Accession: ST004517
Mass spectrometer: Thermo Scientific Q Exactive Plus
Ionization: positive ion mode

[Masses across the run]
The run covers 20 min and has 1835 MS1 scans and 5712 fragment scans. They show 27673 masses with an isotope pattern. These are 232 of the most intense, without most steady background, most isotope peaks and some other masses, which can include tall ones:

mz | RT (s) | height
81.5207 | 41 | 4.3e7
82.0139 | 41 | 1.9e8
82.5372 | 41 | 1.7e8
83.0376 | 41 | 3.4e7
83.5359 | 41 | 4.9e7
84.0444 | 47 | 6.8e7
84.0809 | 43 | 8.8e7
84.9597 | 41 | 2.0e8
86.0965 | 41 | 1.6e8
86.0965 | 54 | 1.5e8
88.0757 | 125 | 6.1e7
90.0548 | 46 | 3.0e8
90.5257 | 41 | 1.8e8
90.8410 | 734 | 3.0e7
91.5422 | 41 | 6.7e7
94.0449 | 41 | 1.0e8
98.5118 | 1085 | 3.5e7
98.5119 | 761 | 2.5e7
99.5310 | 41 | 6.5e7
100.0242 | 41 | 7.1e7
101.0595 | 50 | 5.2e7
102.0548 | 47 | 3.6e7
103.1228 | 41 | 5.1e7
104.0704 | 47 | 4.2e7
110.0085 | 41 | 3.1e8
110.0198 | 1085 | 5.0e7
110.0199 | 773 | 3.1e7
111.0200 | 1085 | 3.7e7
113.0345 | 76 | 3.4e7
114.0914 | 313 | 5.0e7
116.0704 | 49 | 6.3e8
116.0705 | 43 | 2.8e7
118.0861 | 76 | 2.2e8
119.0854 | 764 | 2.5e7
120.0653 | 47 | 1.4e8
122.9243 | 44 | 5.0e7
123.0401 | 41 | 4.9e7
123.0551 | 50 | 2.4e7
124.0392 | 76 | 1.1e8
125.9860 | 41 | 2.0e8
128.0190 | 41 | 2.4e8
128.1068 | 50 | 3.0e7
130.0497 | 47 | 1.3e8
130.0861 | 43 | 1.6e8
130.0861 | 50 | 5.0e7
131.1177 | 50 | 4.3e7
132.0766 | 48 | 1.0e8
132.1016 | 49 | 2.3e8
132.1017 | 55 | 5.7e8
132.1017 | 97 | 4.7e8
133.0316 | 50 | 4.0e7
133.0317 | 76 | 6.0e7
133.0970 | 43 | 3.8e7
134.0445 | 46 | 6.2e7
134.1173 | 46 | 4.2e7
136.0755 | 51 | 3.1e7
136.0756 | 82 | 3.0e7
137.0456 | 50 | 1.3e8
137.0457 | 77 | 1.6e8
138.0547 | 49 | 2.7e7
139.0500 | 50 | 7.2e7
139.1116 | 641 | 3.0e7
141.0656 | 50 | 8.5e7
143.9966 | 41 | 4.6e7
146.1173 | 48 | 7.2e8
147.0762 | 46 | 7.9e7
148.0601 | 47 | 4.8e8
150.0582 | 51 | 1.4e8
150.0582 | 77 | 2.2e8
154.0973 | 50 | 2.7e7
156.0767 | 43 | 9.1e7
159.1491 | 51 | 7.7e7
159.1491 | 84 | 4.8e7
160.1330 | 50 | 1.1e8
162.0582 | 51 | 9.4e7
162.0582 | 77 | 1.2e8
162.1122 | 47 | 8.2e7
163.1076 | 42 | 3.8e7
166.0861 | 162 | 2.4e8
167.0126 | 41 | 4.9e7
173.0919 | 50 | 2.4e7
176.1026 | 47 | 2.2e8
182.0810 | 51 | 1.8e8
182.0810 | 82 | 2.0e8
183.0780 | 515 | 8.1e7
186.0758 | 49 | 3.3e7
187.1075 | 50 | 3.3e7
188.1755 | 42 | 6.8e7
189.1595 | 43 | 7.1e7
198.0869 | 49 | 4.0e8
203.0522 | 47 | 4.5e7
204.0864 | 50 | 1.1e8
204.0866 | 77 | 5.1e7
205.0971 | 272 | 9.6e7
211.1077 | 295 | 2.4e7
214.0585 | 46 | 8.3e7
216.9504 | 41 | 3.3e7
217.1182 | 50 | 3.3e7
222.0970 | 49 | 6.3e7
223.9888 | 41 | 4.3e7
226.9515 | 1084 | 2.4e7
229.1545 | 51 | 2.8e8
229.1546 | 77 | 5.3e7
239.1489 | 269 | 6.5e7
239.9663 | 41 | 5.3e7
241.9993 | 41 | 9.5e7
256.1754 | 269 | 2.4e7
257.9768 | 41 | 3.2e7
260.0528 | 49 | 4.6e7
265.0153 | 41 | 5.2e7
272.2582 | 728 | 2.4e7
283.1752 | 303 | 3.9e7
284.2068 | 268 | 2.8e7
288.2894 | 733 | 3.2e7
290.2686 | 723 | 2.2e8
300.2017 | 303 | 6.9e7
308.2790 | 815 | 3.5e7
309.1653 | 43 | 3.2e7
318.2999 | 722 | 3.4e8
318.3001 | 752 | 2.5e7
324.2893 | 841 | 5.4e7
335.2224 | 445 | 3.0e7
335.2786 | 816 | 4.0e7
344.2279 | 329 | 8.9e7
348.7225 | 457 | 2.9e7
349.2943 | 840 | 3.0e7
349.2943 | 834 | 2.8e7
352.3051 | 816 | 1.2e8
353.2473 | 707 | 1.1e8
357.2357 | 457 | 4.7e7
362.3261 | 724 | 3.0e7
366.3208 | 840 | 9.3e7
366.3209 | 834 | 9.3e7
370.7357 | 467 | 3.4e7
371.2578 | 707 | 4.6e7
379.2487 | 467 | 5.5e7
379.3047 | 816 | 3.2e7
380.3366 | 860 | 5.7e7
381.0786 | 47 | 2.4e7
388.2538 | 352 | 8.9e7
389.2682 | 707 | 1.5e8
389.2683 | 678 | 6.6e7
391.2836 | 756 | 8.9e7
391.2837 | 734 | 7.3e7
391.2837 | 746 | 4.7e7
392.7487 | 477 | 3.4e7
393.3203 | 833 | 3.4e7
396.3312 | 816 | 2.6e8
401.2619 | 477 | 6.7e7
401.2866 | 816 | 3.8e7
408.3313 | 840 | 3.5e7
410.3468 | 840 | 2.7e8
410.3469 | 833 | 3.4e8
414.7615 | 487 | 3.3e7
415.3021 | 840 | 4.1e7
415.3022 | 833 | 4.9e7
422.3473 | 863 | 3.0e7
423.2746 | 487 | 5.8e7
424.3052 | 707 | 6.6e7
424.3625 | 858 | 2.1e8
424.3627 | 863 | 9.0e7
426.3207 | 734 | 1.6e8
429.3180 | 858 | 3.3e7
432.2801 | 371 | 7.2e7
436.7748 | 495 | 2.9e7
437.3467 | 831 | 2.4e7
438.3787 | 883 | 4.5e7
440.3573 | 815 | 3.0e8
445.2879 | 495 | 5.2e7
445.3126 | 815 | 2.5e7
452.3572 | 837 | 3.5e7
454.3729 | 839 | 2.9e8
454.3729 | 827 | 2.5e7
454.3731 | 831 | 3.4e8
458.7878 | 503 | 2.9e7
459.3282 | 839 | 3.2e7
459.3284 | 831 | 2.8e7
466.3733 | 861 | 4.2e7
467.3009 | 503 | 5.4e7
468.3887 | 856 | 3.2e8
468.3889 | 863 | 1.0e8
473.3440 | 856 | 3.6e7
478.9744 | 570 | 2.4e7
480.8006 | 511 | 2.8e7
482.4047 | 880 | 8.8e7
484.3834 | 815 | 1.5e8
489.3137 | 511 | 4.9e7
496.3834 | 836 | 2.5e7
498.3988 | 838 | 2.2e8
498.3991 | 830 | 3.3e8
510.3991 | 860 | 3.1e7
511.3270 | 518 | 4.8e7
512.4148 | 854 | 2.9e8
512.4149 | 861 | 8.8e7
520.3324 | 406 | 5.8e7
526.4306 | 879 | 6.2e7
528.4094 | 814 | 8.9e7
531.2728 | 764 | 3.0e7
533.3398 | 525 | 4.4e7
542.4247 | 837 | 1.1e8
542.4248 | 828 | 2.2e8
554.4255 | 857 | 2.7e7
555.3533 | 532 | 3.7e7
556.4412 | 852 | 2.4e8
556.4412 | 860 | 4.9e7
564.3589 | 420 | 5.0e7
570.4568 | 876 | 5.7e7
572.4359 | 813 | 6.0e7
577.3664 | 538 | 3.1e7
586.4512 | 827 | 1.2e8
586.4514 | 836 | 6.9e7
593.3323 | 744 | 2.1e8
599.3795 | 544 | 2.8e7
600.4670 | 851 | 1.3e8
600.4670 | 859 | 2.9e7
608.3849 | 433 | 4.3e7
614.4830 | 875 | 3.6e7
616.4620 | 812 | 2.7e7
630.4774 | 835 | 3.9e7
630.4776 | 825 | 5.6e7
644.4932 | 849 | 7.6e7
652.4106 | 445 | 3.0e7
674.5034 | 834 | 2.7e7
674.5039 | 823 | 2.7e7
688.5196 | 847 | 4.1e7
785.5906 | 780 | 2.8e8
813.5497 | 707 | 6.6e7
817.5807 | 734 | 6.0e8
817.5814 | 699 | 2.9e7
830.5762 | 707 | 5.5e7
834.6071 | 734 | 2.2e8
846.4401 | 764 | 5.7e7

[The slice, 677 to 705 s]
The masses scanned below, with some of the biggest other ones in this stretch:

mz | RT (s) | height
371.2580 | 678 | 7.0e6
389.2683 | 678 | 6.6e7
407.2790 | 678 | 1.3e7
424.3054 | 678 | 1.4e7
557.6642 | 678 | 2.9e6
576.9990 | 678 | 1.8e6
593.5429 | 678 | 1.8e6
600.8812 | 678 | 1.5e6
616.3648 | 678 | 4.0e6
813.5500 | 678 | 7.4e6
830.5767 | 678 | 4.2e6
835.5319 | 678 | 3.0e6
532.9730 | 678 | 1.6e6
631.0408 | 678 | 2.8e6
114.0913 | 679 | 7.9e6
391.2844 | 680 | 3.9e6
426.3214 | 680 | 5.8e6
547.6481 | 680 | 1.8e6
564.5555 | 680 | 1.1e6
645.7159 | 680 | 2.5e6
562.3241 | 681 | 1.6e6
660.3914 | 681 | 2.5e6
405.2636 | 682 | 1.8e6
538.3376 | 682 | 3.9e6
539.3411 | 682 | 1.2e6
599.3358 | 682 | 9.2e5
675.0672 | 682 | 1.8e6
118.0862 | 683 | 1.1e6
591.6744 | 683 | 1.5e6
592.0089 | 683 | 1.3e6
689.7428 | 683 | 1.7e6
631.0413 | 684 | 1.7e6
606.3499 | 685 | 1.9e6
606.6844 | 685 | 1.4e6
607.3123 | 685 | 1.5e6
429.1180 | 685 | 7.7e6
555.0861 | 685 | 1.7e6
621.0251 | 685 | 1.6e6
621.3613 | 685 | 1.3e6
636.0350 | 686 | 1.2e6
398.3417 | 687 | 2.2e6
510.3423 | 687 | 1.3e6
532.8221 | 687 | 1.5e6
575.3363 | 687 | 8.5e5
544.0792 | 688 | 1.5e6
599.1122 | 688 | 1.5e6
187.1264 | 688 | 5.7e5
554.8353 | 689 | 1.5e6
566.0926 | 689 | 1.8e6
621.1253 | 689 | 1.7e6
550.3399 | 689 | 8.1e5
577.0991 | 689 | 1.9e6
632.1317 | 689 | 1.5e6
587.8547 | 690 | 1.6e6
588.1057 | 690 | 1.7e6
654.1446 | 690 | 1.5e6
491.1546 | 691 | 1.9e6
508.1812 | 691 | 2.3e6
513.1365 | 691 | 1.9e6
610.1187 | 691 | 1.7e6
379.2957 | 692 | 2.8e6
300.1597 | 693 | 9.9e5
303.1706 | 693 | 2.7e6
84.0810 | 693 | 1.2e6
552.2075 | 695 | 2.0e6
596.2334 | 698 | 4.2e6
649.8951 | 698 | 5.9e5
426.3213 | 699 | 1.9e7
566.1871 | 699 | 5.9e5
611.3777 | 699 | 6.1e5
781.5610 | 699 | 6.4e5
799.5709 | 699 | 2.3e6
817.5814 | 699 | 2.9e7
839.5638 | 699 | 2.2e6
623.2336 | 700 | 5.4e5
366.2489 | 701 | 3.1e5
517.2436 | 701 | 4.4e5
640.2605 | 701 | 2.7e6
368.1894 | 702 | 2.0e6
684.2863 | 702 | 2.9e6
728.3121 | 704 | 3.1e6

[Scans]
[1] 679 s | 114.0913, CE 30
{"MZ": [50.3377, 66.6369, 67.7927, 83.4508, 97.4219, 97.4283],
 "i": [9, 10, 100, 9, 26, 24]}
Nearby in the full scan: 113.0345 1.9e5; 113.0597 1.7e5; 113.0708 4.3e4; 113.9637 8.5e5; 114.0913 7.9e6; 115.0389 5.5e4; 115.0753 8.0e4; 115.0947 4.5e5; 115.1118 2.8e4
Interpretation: Best ion formula, uncertain: C6H12NO+. This scan alone may not settle the call. Some main peaks are unassigned, so the spectrum may be mixed.

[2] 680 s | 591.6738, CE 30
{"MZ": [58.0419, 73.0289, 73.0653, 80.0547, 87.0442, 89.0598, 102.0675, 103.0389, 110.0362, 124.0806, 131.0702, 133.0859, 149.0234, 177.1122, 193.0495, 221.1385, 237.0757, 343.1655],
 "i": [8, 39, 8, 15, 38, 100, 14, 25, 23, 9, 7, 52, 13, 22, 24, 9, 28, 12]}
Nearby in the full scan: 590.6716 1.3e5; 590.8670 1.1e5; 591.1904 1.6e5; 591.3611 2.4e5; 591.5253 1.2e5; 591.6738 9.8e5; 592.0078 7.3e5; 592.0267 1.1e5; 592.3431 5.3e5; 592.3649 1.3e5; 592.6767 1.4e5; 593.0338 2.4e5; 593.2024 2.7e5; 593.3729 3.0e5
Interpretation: Low-mass fragments fit 103.0389 C4H7O3+, 89.0598 C4H9O2+, 87.0442 C4H7O2+, 73.0653 C4H9O+, 73.0289 C3H5O2+. No confident formula. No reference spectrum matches. The spectrum may be mixed.

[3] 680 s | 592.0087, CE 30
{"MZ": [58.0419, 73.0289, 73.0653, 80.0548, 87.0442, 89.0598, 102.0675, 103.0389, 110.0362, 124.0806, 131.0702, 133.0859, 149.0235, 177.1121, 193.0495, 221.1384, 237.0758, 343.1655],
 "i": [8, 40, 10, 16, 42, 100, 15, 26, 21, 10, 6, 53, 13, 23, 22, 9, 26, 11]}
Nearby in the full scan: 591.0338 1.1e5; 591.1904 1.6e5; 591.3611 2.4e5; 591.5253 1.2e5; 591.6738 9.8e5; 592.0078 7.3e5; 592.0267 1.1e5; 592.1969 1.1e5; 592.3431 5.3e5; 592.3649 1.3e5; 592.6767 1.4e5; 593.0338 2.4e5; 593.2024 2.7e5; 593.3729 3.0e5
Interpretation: Low-mass fragments fit 103.0389 C4H7O3+, 89.0598 C4H9O2+, 87.0442 C4H7O2+, 73.0653 C4H9O+, 73.0289 C3H5O2+. No confident formula. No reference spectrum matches. The spectrum may be mixed.

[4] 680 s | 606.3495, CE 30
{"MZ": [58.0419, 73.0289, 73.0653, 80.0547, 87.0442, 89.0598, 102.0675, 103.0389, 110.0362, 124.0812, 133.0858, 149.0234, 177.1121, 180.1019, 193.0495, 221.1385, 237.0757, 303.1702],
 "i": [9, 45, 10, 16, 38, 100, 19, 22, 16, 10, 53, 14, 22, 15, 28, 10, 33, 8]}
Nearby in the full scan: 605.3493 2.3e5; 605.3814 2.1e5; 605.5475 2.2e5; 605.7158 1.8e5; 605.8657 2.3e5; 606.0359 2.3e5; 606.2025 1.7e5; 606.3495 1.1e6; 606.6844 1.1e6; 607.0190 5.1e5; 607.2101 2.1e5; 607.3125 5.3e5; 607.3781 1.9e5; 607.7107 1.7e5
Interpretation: Best ion formula, uncertain: C30H48N5O8+. This spectrum alone may not be enough to confirm it. (p = 0.69) The spectrum may be mixed.

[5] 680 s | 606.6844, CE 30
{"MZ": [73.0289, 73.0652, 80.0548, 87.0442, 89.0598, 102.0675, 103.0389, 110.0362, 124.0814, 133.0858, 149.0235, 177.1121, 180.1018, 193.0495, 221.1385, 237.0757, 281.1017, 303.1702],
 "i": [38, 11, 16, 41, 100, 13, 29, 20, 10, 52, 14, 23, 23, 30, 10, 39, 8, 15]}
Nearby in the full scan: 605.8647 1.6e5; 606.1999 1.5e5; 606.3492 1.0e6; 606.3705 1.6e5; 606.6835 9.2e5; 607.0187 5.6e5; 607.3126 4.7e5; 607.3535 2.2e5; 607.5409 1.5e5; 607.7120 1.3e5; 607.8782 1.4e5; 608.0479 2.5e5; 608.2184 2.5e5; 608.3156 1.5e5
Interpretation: Low-mass fragments fit 103.0389 C4H7O3+, 89.0598 C4H9O2+, 87.0442 C4H7O2+, 73.0652 C4H9O+, 73.0289 C3H5O2+. No confident formula. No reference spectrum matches. The spectrum may be mixed.

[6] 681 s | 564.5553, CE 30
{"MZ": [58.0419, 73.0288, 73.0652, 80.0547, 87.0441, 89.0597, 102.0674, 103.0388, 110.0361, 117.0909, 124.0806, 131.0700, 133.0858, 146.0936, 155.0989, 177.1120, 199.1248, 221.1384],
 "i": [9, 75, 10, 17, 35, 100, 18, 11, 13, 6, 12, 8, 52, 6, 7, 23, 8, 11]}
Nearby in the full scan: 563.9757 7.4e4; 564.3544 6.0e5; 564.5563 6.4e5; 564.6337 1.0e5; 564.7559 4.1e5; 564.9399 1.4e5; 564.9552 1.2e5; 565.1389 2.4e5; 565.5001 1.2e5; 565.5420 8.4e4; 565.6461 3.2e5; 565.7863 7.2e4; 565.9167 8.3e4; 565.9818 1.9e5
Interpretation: Low-mass fragments fit 103.0388 C4H7O3+, 89.0597 C4H9O2+, 87.0441 C4H7O2+, 73.0652 C4H9O+, 73.0288 C3H5O2+. No confident formula. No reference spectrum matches. The spectrum may be mixed.

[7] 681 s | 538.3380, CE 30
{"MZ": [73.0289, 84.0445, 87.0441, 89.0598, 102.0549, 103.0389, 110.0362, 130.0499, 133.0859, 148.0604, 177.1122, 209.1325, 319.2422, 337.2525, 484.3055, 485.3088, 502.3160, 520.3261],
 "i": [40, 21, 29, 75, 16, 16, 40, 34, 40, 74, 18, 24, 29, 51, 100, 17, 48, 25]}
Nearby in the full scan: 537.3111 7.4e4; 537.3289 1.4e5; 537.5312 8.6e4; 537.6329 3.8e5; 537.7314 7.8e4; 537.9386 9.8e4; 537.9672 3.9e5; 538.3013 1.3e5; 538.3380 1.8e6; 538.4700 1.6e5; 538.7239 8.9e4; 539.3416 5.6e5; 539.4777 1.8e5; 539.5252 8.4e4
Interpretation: Mass differences fit 2 H2O to 502.3160, 3 H2O to 484.3055. [M+H]+ of C29H47NO8; probably Glu-CA, CC(CCC(=O)NC(CCC(=O)O)C(=O)O)C1CCC2C3C(O)CC4CC(O)CCC4(C)C3CC(O)C12C or a near isomer. (p = 0.87) The spectrum may be mixed.
Ranked candidates for C29H47NO8 [M+H]+: Glu-CA, CC(CCC(=O)NC(CCC(=O)O)C(=O)O)C1CCC2C3C(O)CC4CC(O)CCC4(C)C3CC(O)C12C: 0.15 | not listed: 0.85

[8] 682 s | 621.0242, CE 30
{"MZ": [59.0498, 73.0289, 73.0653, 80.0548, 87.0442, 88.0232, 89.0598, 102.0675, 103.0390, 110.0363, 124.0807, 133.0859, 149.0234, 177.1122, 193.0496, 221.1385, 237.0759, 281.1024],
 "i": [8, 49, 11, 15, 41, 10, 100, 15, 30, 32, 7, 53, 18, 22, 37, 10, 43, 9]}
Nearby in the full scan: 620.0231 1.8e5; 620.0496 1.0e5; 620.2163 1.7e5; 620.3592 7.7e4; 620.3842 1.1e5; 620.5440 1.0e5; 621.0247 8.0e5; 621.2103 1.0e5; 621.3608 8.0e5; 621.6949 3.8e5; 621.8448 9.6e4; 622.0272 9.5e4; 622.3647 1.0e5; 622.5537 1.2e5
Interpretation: Low-mass fragments fit 103.0390 C4H7O3+, 89.0598 C4H9O2+, 87.0442 C4H7O2+, 73.0653 C4H9O+, 73.0289 C3H5O2+. Tentative formulas, best first: C18H23O20P2+ 0.15. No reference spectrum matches. The spectrum may be mixed.

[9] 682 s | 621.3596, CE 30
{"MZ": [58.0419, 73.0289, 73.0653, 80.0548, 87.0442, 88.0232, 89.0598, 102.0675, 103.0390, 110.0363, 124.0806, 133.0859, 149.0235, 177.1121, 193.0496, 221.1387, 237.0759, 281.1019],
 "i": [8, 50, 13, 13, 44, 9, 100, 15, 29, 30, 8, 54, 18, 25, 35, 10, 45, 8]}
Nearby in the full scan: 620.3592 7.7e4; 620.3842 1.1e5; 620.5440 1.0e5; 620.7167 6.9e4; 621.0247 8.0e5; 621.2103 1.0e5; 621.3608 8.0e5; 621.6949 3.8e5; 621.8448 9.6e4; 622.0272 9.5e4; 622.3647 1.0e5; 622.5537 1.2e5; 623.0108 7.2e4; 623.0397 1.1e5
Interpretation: Low-mass fragments fit 103.0390 C4H7O3+, 89.0598 C4H9O2+, 87.0442 C4H7O2+, 73.0653 C4H9O+, 73.0289 C3H5O2+. Tentative formulas, best first: C29H53N2O12+ 0.25. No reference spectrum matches. The spectrum may be mixed.

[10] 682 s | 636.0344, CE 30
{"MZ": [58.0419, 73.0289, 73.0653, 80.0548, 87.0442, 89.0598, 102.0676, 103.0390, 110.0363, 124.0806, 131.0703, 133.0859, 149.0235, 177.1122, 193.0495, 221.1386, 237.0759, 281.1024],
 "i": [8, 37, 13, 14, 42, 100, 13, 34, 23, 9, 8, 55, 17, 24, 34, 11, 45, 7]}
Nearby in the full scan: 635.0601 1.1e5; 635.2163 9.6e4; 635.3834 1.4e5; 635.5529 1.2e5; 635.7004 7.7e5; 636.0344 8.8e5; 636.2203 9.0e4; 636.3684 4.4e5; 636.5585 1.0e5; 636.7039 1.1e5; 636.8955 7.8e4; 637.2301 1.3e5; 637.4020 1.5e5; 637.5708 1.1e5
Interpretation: Low-mass fragments fit 103.0390 C4H7O3+, 89.0598 C4H9O2+, 87.0442 C4H7O2+, 73.0653 C4H9O+, 73.0289 C3H5O2+. No confident formula. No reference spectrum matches. The spectrum may be mixed.

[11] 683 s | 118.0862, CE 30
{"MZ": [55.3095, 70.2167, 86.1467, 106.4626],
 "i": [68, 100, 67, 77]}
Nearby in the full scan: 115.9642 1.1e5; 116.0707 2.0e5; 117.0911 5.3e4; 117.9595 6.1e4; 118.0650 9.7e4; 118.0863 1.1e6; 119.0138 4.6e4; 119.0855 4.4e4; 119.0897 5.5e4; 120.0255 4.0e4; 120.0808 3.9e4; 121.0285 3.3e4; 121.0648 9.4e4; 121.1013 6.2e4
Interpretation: Best ion formula, uncertain: C5H12NO2+. This scan alone may not settle the call. Some main peaks are unassigned, so the spectrum may be mixed.

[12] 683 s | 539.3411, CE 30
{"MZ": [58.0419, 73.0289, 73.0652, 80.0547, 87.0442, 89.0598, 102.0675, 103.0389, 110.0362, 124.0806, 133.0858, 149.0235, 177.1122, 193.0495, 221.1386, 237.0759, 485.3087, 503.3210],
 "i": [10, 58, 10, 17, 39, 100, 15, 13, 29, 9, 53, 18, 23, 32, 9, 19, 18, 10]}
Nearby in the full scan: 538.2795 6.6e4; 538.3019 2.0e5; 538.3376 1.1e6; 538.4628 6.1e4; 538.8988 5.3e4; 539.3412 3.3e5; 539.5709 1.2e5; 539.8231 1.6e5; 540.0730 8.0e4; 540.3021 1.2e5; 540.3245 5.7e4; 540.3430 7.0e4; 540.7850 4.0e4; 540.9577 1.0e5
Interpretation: Ion formula C29H48NO8+; adduct and structure open. The selected precursor is its M+1 isotope peak. (p = 0.97) The spectrum may be mixed.

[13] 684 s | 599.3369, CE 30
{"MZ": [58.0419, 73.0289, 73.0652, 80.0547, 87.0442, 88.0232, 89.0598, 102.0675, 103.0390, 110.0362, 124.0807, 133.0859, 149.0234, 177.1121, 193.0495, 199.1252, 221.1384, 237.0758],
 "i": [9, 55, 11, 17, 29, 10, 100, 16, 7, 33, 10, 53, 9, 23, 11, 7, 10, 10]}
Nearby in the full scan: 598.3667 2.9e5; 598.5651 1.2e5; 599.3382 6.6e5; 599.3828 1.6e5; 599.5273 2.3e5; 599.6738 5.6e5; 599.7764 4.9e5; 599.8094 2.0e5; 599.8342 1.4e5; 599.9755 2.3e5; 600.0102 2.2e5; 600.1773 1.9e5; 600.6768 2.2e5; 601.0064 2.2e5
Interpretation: Low-mass fragments fit 103.0390 C4H7O3+, 89.0598 C4H9O2+, 87.0442 C4H7O2+, 73.0652 C4H9O+, 73.0289 C3H5O2+. No confident formula. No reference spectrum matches. The spectrum may be mixed.

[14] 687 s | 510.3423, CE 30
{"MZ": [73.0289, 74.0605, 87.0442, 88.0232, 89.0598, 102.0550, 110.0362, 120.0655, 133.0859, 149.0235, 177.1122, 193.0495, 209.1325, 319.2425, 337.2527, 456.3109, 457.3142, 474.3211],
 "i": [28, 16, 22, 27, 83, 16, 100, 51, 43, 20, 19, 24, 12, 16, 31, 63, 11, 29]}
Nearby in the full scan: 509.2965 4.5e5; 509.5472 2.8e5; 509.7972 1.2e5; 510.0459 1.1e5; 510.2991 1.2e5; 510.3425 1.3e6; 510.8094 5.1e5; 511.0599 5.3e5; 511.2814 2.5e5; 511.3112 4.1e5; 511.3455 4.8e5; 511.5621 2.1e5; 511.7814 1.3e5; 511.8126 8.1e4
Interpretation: Mass differences fit 3 H2O to 456.3109. [M+H]+ of C28H47NO7; probably Thr-CA, CC(O)C(NC(=O)CCC(C)C1CCC2C3C(O)CC4CC(O)CCC4(C)C3CC(O)C12C)C(=O)O or a near isomer. (p = 0.83) The spectrum may be mixed.

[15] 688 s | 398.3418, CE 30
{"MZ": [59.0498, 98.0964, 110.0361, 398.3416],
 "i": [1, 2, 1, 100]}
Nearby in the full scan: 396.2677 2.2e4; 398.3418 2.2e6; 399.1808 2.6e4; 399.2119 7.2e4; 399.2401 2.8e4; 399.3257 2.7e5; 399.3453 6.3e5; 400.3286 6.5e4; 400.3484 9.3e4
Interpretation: Best ion formula, uncertain: C27H44NO+. (p = 0.57)

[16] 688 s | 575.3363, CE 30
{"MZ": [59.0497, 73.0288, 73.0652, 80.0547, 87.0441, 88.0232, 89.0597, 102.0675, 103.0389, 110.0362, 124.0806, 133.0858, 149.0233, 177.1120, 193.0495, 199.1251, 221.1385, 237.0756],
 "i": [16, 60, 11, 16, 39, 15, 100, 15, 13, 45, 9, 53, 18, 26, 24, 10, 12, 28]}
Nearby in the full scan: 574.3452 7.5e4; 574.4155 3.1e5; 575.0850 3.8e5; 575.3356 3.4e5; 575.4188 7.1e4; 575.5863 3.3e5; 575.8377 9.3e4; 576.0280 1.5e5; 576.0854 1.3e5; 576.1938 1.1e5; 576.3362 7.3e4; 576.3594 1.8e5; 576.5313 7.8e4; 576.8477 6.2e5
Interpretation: Low-mass fragments fit 103.0389 C4H7O3+, 89.0597 C4H9O2+, 87.0441 C4H7O2+, 73.0288 C3H5O2+, 59.0497 C3H7O+. No confident formula. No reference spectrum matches. The spectrum may be mixed.

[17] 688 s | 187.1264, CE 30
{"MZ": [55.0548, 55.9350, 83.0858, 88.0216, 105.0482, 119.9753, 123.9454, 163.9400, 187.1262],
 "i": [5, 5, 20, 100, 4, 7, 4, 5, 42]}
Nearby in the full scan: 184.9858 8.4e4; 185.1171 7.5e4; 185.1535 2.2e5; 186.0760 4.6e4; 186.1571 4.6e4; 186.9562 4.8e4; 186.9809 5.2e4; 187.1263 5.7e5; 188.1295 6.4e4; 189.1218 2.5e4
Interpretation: Likely 3-cyclohexyl-1,1-dimethylthiourea, CN(C)C(=S)NC1CCCCC1 (C9H18N2S, [M+H]+). (p = 0.72).
Ranked candidates for C9H18N2S [M+H]+: 3-cyclohexyl-1,1-dimethylthiourea, CN(C)C(=S)NC1CCCCC1: 0.72 | not listed: 0.28

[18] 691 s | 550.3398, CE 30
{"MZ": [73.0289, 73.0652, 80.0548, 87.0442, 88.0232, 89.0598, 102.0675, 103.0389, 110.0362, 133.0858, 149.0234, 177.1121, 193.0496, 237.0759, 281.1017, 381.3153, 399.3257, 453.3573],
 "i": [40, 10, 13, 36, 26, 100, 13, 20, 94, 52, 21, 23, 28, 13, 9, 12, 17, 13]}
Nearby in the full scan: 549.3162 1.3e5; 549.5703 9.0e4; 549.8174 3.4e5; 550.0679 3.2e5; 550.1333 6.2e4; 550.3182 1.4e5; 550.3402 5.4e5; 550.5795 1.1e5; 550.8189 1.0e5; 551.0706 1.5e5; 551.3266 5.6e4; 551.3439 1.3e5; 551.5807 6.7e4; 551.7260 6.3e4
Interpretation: Low-mass fragments fit 103.0389 C4H7O3+, 89.0598 C4H9O2+, 87.0442 C4H7O2+, 73.0652 C4H9O+, 73.0289 C3H5O2+. Tentative formulas, best first: C27H54NO6P2+ 0.09. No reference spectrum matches. The spectrum may be mixed.

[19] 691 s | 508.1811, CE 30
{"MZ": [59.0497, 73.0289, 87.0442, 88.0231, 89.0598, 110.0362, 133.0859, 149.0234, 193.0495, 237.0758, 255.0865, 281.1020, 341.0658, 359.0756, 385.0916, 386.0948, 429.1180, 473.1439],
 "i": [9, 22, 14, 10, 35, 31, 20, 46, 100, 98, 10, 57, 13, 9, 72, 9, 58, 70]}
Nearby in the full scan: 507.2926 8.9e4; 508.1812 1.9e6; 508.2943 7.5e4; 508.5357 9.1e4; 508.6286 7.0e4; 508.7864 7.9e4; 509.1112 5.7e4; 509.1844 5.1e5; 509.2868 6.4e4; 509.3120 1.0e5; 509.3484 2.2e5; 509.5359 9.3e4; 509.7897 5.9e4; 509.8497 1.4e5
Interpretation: Mass differences fit H2O + NH3 to 473.1439. Ion C24H30NO11+, likely [M+NH4]+ of C24H26O11; structure open. (p = 0.78)

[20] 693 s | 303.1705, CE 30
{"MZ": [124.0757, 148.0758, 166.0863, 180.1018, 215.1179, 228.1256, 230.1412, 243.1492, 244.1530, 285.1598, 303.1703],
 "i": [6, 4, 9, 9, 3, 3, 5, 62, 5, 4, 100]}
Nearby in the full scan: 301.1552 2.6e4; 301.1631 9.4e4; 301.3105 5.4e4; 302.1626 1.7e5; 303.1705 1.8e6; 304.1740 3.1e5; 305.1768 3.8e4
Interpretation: Mass differences fit C2H4O2 to 243.1492. [M+H]+ of C17H22N2O3; a weak lead is CCC1=C(C)C(=O)NC1=Cc1[nH]c(C)c(CCC(=O)O)c1C or something close to it. (p = 0.52).
Ranked candidates for C17H22N2O3 [M+H]+: CCC1=C(C)C(=O)NC1=Cc1[nH]c(C)c(CCC(=O)O)c1C: 0.29 | CCC1=C(CC)C(=Cc2[nH]cc(CCC(=O)O)c2C)NC1=O: 0.05 | CCC1=C(C)C(=O)NC1=Cc1cc(C)c(CCCC(=O)O)[nH]1: 0.04 | not listed: 0.62

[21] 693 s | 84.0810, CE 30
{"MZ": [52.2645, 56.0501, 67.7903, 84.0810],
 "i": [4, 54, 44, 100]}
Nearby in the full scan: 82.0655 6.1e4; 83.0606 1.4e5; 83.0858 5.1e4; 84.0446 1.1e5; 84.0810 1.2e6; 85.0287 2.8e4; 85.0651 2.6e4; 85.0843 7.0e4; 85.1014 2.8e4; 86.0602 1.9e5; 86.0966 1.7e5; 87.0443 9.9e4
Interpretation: Mass differences fit C2H4 to 56.0501. Ion formula C5H10N+; adduct and structure open. This scan alone may not settle the call. (p = 0.98).
Ranked candidates: Prolinol, OCC1CCCN1 as [M+H-H2O]+: 0.24 | piperidin-3-ol, OC1CCCNC1 as [M+H-H2O]+: 0.09 | Tetrahydropyridine, C1=CNCCC1 as [M+H]+: 0.04 | not listed: 0.63

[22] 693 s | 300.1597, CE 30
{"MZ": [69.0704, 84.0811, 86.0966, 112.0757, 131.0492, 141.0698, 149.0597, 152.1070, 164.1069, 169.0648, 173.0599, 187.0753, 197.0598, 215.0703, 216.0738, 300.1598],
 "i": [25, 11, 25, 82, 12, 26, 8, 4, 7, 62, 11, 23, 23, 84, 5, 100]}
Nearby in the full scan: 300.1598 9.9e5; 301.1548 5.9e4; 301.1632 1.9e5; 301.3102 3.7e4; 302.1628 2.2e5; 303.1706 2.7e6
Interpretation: Tentatively O=C(C=CC=CC=Cc1ccc(O)c(O)c1)N1CCCCC1 (C18H21NO3, [M+H]+). (p = 0.56).
Ranked candidates for C18H21NO3 [M+H]+: O=C(C=CC=CC=Cc1ccc(O)c(O)c1)N1CCCCC1: 0.56 | not listed: 0.44

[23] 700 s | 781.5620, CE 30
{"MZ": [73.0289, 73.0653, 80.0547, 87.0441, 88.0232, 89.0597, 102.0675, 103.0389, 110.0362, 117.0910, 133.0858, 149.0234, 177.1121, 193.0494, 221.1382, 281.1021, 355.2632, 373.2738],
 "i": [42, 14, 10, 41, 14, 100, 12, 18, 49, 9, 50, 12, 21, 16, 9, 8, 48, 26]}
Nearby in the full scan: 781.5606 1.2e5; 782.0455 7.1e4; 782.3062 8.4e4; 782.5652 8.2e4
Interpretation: Best ion formula, uncertain: C48H77O8+. (p = 0.68) The spectrum may be mixed.
Ranked candidates for C24H38O4 [2M+H]+: 3alpha,12beta-Dihydroxy-5beta-chol-9(11)-en-24-oic Acid, CC(CCC(=O)O)C1CCC2C3CCC4CC(O)CCC4(C)C3=CC(O)C12C: 0.10 | 7alpha-hydroxy-3-oxo-5beta-cholan-24-oate, CC(CCC(=O)O)C1CCC2C3C(O)CC4CC(=O)CCC4(C)C3CCC12C: 0.09 | CC(CCC(=O)O)C1CCC2C3CC(=O)C4CC(O)CCC4(C)C3CCC12C: 0.05 | not listed: 0.76

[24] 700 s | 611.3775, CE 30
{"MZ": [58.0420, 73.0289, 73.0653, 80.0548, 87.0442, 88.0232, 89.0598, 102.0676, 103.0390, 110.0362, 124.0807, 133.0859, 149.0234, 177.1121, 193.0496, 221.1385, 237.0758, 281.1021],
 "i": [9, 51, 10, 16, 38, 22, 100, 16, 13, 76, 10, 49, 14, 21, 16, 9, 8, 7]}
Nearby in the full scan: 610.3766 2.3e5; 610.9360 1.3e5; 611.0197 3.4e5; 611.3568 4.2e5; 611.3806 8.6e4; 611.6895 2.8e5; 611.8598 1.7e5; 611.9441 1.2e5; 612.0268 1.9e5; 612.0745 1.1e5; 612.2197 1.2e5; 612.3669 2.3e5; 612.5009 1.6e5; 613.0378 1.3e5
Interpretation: Low-mass fragments fit 103.0390 C4H7O3+, 89.0598 C4H9O2+, 87.0442 C4H7O2+, 73.0653 C4H9O+, 73.0289 C3H5O2+. Tentative formulas, best first: C33H55O10+ 0.41. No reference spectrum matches. The spectrum may be mixed.

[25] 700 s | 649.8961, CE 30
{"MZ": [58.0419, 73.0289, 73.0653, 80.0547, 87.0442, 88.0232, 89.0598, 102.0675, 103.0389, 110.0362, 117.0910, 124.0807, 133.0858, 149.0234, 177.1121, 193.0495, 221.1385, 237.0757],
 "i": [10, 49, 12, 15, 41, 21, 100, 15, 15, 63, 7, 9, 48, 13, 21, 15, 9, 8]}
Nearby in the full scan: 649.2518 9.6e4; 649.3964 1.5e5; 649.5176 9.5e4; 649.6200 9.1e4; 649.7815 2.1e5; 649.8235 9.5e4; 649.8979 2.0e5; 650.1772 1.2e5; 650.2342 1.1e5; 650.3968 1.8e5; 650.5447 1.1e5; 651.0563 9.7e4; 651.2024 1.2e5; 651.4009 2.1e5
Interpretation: Low-mass fragments fit 103.0389 C4H7O3+, 89.0598 C4H9O2+, 87.0442 C4H7O2+, 73.0653 C4H9O+, 73.0289 C3H5O2+. No confident formula. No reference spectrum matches. The spectrum may be mixed.

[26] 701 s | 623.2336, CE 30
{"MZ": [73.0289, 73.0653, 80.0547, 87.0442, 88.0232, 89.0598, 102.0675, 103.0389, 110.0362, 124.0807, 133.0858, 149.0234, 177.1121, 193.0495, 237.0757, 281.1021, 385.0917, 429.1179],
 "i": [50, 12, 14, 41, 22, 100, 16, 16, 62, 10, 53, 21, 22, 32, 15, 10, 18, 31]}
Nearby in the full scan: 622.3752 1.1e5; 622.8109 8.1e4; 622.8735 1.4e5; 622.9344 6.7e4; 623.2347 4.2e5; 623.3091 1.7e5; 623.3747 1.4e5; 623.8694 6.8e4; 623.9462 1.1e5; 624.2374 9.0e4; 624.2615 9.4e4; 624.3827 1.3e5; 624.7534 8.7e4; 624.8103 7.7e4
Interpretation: Low-mass fragments fit 103.0389 C4H7O3+, 89.0598 C4H9O2+, 87.0442 C4H7O2+, 73.0653 C4H9O+, 73.0289 C3H5O2+. Tentative formulas, best first: C30H39O14+ 0.76. The first would be C30H38O14 as [M+H]+. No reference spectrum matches. The spectrum may be mixed.

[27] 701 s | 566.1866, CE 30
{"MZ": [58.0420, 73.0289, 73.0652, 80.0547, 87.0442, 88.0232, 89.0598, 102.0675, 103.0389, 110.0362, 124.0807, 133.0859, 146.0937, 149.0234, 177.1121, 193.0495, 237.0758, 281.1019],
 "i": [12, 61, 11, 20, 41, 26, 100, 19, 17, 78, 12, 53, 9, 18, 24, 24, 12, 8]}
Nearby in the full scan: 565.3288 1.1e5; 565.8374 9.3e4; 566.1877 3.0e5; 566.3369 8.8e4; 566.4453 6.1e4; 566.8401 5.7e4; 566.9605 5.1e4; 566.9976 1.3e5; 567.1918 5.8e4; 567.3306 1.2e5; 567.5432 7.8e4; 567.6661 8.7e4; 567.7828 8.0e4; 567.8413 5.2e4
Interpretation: Low-mass fragments fit 103.0389 C4H7O3+, 89.0598 C4H9O2+, 87.0442 C4H7O2+, 73.0652 C4H9O+, 73.0289 C3H5O2+. Tentative formulas, best first: C26H32NO13+ 0.86. The first would be C26H28O13 as [M+NH4]+. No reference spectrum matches. The spectrum may be mixed.

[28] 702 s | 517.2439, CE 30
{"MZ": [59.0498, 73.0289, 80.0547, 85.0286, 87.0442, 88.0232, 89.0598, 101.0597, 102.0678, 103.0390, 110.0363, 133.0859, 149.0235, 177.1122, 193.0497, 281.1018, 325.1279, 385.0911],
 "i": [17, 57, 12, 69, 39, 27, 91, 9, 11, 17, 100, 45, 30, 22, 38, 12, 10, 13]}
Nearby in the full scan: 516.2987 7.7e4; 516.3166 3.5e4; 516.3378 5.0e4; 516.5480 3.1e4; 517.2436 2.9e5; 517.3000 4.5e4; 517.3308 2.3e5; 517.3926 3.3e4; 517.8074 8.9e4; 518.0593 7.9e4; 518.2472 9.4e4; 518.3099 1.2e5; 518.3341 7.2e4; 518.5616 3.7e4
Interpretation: Low-mass fragments fit 89.0598 C4H9O2+, 87.0442 C4H7O2+, 85.0286 C4H5O2+, 73.0289 C3H5O2+, 59.0498 C3H7O+. Tentative formulas, best first: C28H37O9+ 0.61. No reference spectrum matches. The spectrum may be mixed.

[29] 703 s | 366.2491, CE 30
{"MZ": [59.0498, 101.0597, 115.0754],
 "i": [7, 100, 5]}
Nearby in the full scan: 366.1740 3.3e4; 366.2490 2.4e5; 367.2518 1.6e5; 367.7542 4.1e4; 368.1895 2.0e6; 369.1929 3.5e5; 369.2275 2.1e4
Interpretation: Low-mass fragments fit 115.0754 C6H11O2+, 101.0597 C5H9O2+, 59.0498 C3H7O+. No confident formula. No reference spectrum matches.

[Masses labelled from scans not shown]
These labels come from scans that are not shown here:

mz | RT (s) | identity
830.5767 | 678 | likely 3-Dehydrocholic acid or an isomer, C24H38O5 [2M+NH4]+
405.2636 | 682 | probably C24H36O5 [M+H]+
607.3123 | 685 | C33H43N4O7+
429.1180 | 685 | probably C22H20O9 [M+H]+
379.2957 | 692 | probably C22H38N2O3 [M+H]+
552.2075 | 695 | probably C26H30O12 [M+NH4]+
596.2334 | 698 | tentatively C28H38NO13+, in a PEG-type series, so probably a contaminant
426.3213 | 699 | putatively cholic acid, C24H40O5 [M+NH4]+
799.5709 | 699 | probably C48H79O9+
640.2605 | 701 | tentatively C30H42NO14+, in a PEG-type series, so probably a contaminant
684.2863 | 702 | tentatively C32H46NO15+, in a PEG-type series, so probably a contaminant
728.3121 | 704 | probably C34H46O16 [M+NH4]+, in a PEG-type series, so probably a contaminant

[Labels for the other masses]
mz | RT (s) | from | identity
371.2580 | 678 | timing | probably [M+H-2H2O]+ of the molecule that gives 830.5767 (likely 3-Dehydrocholic acid or an isomer)
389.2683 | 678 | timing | probably [M+H-H2O]+ of the molecule that gives 830.5767 (likely 3-Dehydrocholic acid or an isomer)
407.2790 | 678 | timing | probably [M+H]+ of the molecule that gives 830.5767 (likely 3-Dehydrocholic acid or an isomer)
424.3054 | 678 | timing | probably [M+NH4]+ of the molecule that gives 830.5767 (likely 3-Dehydrocholic acid or an isomer)
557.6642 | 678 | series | likely an ethoxylated polymer, one of a series with steps of C2H4O
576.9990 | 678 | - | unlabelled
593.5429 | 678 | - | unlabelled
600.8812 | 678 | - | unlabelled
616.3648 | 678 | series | likely an ethoxylated polymer, one of a series with steps of C2H4O
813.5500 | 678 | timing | probably [2M+H]+ of the molecule that gives 830.5767 (likely 3-Dehydrocholic acid or an isomer)
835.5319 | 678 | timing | probably [2M+Na]+ of the molecule that gives 830.5767 (likely 3-Dehydrocholic acid or an isomer)
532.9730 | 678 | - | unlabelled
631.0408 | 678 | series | likely an ethoxylated polymer, one of a series with steps of C2H4O
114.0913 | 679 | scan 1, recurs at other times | tentatively C6H12NO+ (the spectrum may be mixed) (perhaps background, or a peak's tail)
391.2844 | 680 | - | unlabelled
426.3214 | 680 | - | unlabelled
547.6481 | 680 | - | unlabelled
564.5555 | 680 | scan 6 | unlabelled
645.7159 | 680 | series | likely an ethoxylated polymer, one of a series with steps of C2H4O
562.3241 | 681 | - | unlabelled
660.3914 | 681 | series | likely an ethoxylated polymer, one of a series with steps of C2H4O
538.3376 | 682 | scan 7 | likely Glu-CA or an isomer, C29H47NO8 [M+H]+ (the spectrum may be mixed)
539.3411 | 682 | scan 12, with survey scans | probably an isotope peak of 538.3376
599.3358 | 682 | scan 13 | unlabelled
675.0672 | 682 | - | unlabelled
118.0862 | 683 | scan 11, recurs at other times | tentatively C5H12NO2+ (the spectrum may be mixed) (perhaps background, or a peak's tail)
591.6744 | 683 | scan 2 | unlabelled
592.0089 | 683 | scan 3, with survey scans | probably an isotope peak of 591.6744
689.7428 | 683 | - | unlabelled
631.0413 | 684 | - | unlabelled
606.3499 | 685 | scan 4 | tentatively C30H48N5O8+ (the spectrum may be mixed)
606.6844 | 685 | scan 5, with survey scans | probably an isotope peak of 606.3499
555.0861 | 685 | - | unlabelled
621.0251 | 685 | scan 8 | unlabelled
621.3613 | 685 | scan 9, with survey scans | probably an isotope peak of 621.0251
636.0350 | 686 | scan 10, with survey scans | probably an isotope peak of 635.7007
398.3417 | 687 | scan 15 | tentatively C27H44NO+
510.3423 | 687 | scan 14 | likely Thr-CA or an isomer, C28H47NO7 [M+H]+ (the spectrum may be mixed)
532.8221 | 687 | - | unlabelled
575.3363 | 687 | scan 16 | unlabelled
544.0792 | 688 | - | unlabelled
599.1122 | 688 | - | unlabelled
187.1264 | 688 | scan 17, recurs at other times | likely 3-cyclohexyl-1,1-dimethylthiourea, C9H18N2S [M+H]+ (perhaps background, or a peak's tail)
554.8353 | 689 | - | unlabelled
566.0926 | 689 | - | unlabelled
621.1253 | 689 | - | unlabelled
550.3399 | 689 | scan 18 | unlabelled
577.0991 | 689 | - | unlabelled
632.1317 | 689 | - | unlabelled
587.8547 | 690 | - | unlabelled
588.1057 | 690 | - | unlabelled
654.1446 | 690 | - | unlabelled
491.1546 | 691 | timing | probably [M+H]+ of the molecule that gives 508.1812 (C24H26O11)
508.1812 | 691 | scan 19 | probably C24H26O11 [M+NH4]+
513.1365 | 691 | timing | probably [M+Na]+ of the molecule that gives 508.1812 (C24H26O11)
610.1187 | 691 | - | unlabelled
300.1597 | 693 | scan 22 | tentatively O=C(C=CC=CC=Cc1ccc(O)c(O)c1)N1CCCCC1, C18H21NO3 [M+H]+
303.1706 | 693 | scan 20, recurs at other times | tentatively CCC1=C(C)C(=O)NC1=Cc1[nH]c(C)c(CCC(=O)O)c1C or an isomer, C17H22N2O3 [M+H]+ (perhaps background, or a peak's tail)
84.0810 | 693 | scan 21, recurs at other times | probably C5H10N+ (perhaps background, or a peak's tail)
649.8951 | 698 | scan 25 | unlabelled
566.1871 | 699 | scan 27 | unlabelled
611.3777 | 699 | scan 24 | unlabelled
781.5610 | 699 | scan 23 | tentatively C48H77O8+ (the spectrum may be mixed)
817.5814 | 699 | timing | probably [2M+H]+ of the molecule that gives 426.3213 (putatively cholic acid)
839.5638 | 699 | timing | probably [2M+Na]+ of the molecule that gives 426.3213 (putatively cholic acid)
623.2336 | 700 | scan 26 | unlabelled
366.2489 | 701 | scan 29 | unlabelled
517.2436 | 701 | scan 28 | unlabelled
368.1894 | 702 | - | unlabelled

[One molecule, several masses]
- At 678 s, 7 masses probably come from one molecule, likely 3-Dehydrocholic acid or an isomer (C24H38O5): 830.5767 [2M+NH4]+, 407.2790 [M+H]+, 424.3054 [M+NH4]+, 389.2683 [M+H-H2O]+, 371.2580 [M+H-2H2O]+, 813.5500 [2M+H]+ and 835.5319 [2M+Na]+.
- At 691 s, 3 masses probably come from one molecule, C24H26O11: 508.1812 [M+NH4]+, 491.1546 [M+H]+ and 513.1365 [M+Na]+.
- At 699 s, 3 masses probably come from one molecule, putatively cholic acid (C24H40O5): 426.3213 [M+NH4]+, 817.5814 [2M+H]+ and 839.5638 [2M+Na]+.